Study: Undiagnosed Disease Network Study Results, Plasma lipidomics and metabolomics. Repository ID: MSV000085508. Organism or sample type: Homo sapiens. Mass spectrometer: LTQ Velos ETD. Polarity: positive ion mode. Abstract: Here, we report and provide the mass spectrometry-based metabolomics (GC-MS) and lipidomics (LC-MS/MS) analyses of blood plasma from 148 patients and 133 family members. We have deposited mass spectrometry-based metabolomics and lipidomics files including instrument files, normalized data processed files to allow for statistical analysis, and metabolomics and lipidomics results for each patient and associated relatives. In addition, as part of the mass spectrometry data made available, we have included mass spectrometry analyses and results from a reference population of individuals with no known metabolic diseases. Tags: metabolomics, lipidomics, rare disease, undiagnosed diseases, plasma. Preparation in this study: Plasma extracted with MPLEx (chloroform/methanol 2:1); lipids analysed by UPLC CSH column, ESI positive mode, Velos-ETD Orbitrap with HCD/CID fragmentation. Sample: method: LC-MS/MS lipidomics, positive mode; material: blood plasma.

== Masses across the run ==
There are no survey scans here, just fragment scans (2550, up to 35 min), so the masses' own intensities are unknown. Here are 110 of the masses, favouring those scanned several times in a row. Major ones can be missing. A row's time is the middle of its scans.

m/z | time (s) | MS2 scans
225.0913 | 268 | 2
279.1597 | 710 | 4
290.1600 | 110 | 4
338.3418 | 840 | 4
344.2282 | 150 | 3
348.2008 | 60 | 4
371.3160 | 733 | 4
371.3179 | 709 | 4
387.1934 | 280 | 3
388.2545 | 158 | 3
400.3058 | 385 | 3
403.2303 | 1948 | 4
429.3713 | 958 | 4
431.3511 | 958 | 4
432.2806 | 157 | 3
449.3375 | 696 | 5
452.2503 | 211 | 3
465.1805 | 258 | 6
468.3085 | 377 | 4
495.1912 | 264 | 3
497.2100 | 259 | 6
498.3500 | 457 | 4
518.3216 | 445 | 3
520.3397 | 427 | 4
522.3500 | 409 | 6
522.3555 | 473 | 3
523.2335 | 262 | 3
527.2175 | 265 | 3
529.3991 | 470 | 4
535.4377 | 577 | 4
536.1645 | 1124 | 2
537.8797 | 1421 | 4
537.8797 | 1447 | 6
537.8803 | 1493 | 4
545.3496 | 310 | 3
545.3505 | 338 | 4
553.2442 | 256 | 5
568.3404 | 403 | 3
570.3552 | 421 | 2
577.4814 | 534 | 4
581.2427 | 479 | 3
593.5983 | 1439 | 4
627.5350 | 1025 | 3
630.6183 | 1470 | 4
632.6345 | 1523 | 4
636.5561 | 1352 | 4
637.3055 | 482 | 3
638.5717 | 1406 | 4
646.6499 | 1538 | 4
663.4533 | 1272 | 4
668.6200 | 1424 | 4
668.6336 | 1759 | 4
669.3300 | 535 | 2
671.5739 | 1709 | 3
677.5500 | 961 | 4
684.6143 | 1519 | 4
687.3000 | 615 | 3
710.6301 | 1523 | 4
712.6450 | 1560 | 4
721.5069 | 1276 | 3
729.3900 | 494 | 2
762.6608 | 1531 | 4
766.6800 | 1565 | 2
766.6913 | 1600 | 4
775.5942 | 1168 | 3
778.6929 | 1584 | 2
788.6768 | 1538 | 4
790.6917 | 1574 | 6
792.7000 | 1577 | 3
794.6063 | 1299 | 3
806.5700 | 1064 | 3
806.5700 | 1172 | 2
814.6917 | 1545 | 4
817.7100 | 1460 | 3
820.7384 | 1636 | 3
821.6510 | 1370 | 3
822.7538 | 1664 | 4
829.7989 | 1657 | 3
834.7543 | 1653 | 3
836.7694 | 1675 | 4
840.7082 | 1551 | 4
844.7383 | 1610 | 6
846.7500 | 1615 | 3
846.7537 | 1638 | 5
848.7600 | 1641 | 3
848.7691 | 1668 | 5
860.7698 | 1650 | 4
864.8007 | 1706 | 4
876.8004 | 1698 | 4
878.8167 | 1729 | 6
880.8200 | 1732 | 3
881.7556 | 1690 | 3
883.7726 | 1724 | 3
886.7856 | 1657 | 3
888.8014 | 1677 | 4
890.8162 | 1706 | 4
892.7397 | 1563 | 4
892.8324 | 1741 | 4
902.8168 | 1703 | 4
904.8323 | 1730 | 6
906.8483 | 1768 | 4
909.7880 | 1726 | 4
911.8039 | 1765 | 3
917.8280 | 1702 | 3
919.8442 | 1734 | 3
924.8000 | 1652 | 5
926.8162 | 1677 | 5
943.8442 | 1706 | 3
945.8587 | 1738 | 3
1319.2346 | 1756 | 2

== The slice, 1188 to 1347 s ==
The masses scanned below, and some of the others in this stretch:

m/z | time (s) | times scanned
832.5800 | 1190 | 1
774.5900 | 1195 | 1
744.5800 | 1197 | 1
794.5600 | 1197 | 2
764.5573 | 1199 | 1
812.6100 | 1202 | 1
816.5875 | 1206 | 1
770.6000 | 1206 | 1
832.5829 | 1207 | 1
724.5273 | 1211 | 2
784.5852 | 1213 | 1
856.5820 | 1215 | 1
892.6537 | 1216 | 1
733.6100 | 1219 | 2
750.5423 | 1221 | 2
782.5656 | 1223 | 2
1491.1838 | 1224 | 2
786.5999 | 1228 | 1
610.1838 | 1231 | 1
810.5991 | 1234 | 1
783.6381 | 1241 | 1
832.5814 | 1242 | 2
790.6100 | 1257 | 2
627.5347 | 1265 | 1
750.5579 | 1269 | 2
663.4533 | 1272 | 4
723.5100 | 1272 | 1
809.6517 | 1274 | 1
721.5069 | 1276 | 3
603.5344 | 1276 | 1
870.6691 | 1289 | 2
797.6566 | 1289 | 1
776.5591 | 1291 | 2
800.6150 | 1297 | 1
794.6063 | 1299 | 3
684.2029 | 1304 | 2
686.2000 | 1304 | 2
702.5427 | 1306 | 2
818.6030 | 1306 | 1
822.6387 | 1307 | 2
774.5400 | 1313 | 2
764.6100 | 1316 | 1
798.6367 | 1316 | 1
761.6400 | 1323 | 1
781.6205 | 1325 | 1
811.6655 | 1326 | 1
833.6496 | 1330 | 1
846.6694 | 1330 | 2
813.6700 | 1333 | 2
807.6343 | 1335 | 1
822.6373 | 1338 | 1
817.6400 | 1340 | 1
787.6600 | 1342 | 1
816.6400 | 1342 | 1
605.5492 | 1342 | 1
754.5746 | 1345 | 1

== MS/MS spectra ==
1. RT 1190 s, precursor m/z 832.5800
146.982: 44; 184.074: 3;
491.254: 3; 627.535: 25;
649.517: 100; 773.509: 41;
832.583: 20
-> C46H84NNaO8P+; most likely C46H84NO8P as [M+Na]+. No structure assigned. Class: Glycerophospholipids.
Annotated peaks: 832.583 C46H84NNaO8P+ (precursor) | 773.509 C43H75NaO8P+ (C3H9N lost) | 146.982 C2H5NaO4P+

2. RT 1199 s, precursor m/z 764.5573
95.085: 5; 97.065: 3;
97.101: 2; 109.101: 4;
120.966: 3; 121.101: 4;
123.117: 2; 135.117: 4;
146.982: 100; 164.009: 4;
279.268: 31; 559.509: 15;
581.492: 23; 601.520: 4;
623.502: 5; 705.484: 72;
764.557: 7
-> C42H80NNaO7P+; most likely C42H80NO7P as [M+Na]+. No structure assigned.
Annotated peaks: 764.557 C42H80NNaO7P+ (precursor) | 705.484 C39H71NaO7P+ (C3H9N lost) | 279.268 C19H35O+ | 146.982 C2H5NaO4P+ | 135.117 C10H15+ | 121.101 C9H13+ | 109.101 C8H13+ | 95.085 C7H11+

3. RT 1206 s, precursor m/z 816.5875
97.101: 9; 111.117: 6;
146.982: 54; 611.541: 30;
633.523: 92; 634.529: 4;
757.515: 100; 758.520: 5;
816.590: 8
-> C46H84NNaO7P+; most likely C46H84NO7P as [M+Na]+. No structure assigned.
Annotated peaks: 816.590 C46H84NNaO7P+ (precursor) | 757.515 C43H75NaO7P+ (C3H9N lost) | 146.982 C2H5NaO4P+ | 111.117 C8H15+ | 97.101 C7H13+

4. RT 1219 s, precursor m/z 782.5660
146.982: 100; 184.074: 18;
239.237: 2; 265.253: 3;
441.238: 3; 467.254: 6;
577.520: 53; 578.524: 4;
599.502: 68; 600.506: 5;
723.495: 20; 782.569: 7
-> Lipid PC 34:1 (C42H82NO8P, [M+Na]+); chains and positions are not fixed.
Annotated peaks: 782.569 C42H82NNaO8P+ (precursor) | 723.495 C39H73NaO8P+ (C3H9N lost) | 467.254 C23H41NaO6P+ | 146.982 C2H5NaO4P+

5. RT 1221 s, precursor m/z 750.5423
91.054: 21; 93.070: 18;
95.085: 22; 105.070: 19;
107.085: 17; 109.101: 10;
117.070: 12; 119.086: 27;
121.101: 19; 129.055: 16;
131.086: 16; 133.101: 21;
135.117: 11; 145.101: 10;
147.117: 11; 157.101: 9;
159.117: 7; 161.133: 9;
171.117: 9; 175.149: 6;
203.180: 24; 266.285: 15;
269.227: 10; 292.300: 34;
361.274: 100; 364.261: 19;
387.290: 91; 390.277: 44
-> Composition C43H77NO7P+; not identified further. Class: Glycerophospholipids.
Annotated peaks: 390.277 C20H41NO4P+ | 387.290 C25H39O3+ | 364.261 C18H39NO4P+ | 361.274 C23H37O3+ | 292.300 C20H38N+ | 269.227 C20H29+ | 266.285 C18H36N+ | 203.180 C15H23+ | 175.149 C13H19+ | 171.117 C13H15+ | 161.133 C12H17+ | 159.117 C12H15+ | 157.101 C12H13+ | 147.117 C11H15+ | 145.101 C11H13+ | 135.117 C10H15+ | 133.101 C10H13+ | 131.086 C10H11+ | 129.055 C6H9O3+ | 121.101 C9H13+ | 119.086 C9H11+ | 117.070 C9H9+ | 109.101 C8H13+ | 107.085 C8H11+ | 105.070 C8H9+ | 95.085 C7H11+ | 93.070 C7H9+ | 91.054 C7H7+

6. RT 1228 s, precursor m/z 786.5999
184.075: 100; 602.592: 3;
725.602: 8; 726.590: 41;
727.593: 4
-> Composition C44H85NO8P+; not identified further.
Annotated peaks: 184.075 C12H10NO+

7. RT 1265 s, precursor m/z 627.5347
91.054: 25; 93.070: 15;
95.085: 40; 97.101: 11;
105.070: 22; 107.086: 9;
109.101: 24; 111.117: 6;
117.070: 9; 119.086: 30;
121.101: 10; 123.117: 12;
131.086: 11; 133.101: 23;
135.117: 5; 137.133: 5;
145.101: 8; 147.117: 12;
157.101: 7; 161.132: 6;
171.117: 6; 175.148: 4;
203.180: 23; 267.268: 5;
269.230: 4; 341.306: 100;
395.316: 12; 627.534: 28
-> C41H71O4+; most likely C41H72O5 as [M+H-H2O]+. No structure assigned. Class: Glycerolipids.
Annotated peaks: 627.534 C41H71O4+ (precursor) | 395.316 C24H43O4+ | 341.306 C21H41O3+ | 267.268 C18H35O+ | 203.180 C15H23+ | 175.148 C13H19+ | 171.117 C13H15+ | 161.132 C12H17+ | 157.101 C12H13+ | 147.117 C11H15+ | 145.101 C11H13+ | 137.133 C10H17+ | 135.117 C10H15+ | 133.101 C10H13+ | 131.086 C10H11+ | 123.117 C9H15+ | 121.101 C9H13+ | 119.086 C9H11+ | 117.070 C9H9+ | 111.117 C8H15+ | 109.101 C8H13+ | 107.086 C8H11+ | 105.070 C8H9+ | 97.101 C7H13+ | 95.085 C7H11+ | 93.070 C7H9+ | 91.054 C7H7+

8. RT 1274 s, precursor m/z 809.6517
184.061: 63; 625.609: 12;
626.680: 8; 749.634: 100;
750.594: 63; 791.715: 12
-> A weak lead: SM 42:4;O2, C47H89N2O6P, [M+H]+. This scan alone may not settle the call.
Annotated peaks: 750.594 C45H83O6P+• | 749.634 C45H86N2O4P+ (C2H4O2 lost)

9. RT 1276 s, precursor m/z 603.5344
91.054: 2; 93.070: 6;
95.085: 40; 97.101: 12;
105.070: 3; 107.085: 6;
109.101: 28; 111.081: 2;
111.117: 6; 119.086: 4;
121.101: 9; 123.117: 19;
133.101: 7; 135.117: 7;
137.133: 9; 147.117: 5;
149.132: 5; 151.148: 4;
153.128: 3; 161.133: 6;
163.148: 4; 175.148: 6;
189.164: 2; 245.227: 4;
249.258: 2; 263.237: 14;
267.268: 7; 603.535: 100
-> C39H71O4+; most likely C39H72O5 as [M+H-H2O]+. No structure assigned.
Annotated peaks: 603.535 C39H71O4+ (precursor) | 267.268 C18H35O+ | 263.237 C18H31O+ | 249.258 C18H33+ | 245.227 C18H29+ | 189.164 C14H21+ | 175.148 C13H19+ | 163.148 C12H19+ | 161.133 C12H17+ | 153.128 C10H17O+ | 151.148 C11H19+ | 149.132 C11H17+ | 147.117 C11H15+ | 137.133 C10H17+ | 135.117 C10H15+ | 133.101 C10H13+ | 123.117 C9H15+ | 121.101 C9H13+ | 119.086 C9H11+ | 111.117 C8H15+ | 111.081 C7H11O+ | 109.101 C8H13+ | 107.085 C8H11+ | 105.070 C8H9+ | 97.101 C7H13+ | 95.085 C7H11+ | 93.070 C7H9+ | 91.054 C7H7+

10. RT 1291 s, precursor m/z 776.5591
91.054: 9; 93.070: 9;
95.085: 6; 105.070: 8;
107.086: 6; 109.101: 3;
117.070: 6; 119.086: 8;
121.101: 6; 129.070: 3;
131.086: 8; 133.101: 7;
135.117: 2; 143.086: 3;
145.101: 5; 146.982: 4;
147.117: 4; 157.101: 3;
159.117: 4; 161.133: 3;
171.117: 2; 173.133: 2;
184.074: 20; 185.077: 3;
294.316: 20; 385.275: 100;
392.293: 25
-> Composition C45H79NO7P+; not identified further. Class: Glycerophospholipids.
Annotated peaks: 385.275 C25H37O3+ | 294.316 C20H40N+ | 184.074 C5H15NO4P+ | 145.101 C11H13+ | 133.101 C10H13+ | 131.086 C10H11+ | 121.101 C9H13+ | 119.086 C9H11+ | 117.070 C9H9+ | 107.086 C8H11+ | 105.070 C8H9+ | 95.085 C7H11+ | 93.070 C7H9+ | 91.054 C7H7+

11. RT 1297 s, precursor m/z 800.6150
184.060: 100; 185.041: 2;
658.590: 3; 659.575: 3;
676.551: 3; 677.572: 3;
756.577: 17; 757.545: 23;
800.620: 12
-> A weak lead: PE 40:2, C45H86NO8P, [M+H]+. This scan alone may not settle the call.
Annotated peaks: 800.620 C45H87NO8P+ (precursor) | 184.060 C8H10NO4+

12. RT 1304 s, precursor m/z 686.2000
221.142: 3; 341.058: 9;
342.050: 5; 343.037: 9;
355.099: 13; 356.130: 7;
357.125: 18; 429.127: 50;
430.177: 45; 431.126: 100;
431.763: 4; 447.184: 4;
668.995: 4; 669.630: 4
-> Likely siloxane background ion. This scan alone may not settle the call.

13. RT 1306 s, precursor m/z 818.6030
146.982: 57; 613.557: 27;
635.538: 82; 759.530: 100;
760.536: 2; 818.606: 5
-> C46H86NNaO7P+; most likely C46H86NO7P as [M+Na]+. No structure assigned. Class: Glycerophospholipids.
Annotated peaks: 818.606 C46H86NNaO7P+ (precursor) | 759.530 C43H77NaO7P+ (C3H9N lost) | 146.982 C2H5NaO4P+

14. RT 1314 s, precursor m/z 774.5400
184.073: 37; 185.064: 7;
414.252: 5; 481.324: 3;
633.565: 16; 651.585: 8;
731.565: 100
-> Ion formula probably C45H77NO7P+. This scan alone may not settle the call.

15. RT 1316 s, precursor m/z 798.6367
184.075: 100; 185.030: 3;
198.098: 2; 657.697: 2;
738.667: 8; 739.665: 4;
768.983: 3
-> Lipid: PC O-38:3 (C46H88NO7P, [M+H]+).

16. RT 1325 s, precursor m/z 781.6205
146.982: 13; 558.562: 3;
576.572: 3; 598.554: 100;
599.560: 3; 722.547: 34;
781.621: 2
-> C43H87N2NaO6P+; most likely C43H87N2O6P as [M+Na]+. No structure assigned. Class: Sphingolipids.
Annotated peaks: 781.621 C43H87N2NaO6P+ (precursor) | 722.547 C40H78NNaO6P+ (C3H9N lost) | 146.982 C2H5NaO4P+

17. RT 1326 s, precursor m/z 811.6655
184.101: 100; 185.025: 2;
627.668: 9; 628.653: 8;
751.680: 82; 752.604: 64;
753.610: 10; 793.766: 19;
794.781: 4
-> Likely the lipid SM 42:3;O2 (C47H91N2O6P, [M+H]+). This scan alone may not settle the call.
Annotated peaks: 752.604 C45H85O6P+•

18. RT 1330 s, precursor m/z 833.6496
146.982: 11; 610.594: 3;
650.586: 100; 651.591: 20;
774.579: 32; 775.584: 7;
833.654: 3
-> Elutes with scan 17, and together they fit one molecule, C47H91N2O6P, as [M+H]+ there and [M+Na]+ here. So this ion is probably C47H91N2NaO6P+.
Annotated peaks: 833.654 C47H91N2NaO6P+ (precursor) | 774.579 C44H82NNaO6P+ (C3H9N lost) | 146.982 C2H5NaO4P+

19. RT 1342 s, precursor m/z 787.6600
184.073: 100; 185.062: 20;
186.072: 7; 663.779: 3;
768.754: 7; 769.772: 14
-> A weak lead: SM 40:2;O2, C45H89N2O6P, [M+H]+. The selected precursor is its M+2 isotope peak.

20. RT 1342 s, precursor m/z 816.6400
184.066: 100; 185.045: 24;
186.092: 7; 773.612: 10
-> Ion formula probably C46H89NO8P+. The selected precursor is its M+2 isotope peak.

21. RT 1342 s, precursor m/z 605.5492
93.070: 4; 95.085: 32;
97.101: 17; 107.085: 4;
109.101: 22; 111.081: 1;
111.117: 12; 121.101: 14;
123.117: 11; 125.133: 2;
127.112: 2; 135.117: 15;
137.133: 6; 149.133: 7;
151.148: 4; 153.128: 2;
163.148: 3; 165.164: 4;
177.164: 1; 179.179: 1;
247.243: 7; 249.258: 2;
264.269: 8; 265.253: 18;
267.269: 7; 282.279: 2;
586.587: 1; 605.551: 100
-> C39H73O4+; most likely C39H74O5 as [M+H-H2O]+. No structure assigned. Class: Glycerolipids.
Annotated peaks: 605.551 C39H73O4+ (precursor) | 267.269 C18H35O+ | 265.253 C18H33O+ | 249.258 C18H33+ | 247.243 C18H31+ | 177.164 C13H21+ | 165.164 C12H21+ | 163.148 C12H19+ | 153.128 C10H17O+ | 151.148 C11H19+ | 149.133 C11H17+ | 137.133 C10H17+ | 135.117 C10H15+ | 127.112 C8H15O+ | 125.133 C9H17+ | 123.117 C9H15+ | 121.101 C9H13+ | 111.117 C8H15+ | 109.101 C8H13+ | 107.085 C8H11+ | 97.101 C7H13+ | 95.085 C7H11+ | 93.070 C7H9+

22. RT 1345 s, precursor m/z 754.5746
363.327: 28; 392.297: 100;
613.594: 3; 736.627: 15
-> Ion formula probably C43H81NO7P+.
Annotated peaks: 392.297 C27H38NO+ | 363.327 C24H43O2+

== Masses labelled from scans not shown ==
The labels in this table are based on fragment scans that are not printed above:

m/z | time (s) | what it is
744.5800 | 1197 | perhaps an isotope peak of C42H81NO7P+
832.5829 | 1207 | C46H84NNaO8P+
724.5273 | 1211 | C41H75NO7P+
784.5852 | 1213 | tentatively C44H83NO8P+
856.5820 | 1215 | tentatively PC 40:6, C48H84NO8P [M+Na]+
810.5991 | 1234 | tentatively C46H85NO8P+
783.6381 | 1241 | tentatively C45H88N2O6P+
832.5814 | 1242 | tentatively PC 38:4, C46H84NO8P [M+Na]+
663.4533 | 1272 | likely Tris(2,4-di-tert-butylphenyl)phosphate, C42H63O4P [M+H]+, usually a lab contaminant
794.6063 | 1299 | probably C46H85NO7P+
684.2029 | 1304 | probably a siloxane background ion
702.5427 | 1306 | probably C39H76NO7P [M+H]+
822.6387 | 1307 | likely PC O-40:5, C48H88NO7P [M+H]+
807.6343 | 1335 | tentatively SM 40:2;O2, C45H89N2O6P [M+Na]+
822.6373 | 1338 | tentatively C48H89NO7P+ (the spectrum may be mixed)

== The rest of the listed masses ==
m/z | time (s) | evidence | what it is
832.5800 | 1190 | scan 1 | probably C46H84NO8P [M+Na]+
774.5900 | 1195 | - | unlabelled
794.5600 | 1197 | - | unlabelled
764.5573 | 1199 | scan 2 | probably C42H80NO7P [M+Na]+
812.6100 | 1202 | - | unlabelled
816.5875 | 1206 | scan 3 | probably C46H84NO7P [M+Na]+
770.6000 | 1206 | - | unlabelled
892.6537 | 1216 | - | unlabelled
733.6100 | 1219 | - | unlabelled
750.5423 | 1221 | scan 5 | C43H77NO7P+
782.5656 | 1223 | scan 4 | PC 34:1, C42H82NO8P [M+Na]+
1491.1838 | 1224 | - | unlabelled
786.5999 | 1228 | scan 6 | C44H85NO8P+
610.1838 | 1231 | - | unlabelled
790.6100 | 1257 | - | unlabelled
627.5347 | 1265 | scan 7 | probably C41H72O5 [M+H-H2O]+
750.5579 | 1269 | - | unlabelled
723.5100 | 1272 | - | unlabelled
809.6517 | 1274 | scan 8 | tentatively SM 42:4;O2, C47H89N2O6P [M+H]+
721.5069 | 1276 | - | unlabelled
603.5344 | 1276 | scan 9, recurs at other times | probably C39H72O5 [M+H-H2O]+ (perhaps background, or a peak's tail)
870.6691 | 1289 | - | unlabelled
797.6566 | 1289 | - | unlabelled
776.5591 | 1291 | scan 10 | C45H79NO7P+
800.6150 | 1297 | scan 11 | tentatively PE 40:2, C45H86NO8P [M+H]+
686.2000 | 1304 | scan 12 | probably a siloxane background ion
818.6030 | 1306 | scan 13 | probably C46H86NO7P [M+Na]+
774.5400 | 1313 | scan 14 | tentatively C45H77NO7P+
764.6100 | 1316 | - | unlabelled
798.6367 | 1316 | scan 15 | PC O-38:3, C46H88NO7P [M+H]+
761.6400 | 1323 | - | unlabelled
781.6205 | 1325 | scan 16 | probably C43H87N2O6P [M+Na]+
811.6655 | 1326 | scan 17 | likely SM 42:3;O2, C47H91N2O6P [M+H]+
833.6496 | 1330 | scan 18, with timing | probably [M+Na]+ of the molecule that gives 811.6655 (likely SM 42:3;O2)
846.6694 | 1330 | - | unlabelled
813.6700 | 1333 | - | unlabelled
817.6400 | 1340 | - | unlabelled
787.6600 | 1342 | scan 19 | perhaps an isotope peak of C45H90N2O6P+
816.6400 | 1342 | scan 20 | perhaps an isotope peak of C46H89NO8P+
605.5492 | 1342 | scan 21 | probably C39H74O5 [M+H-H2O]+
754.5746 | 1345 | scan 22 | tentatively C43H81NO7P+

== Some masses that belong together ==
- At 1326 s, 2 masses probably come from one molecule, likely SM 42:3;O2 (C47H91N2O6P): 811.6655 [M+H]+ and 833.6496 [M+Na]+.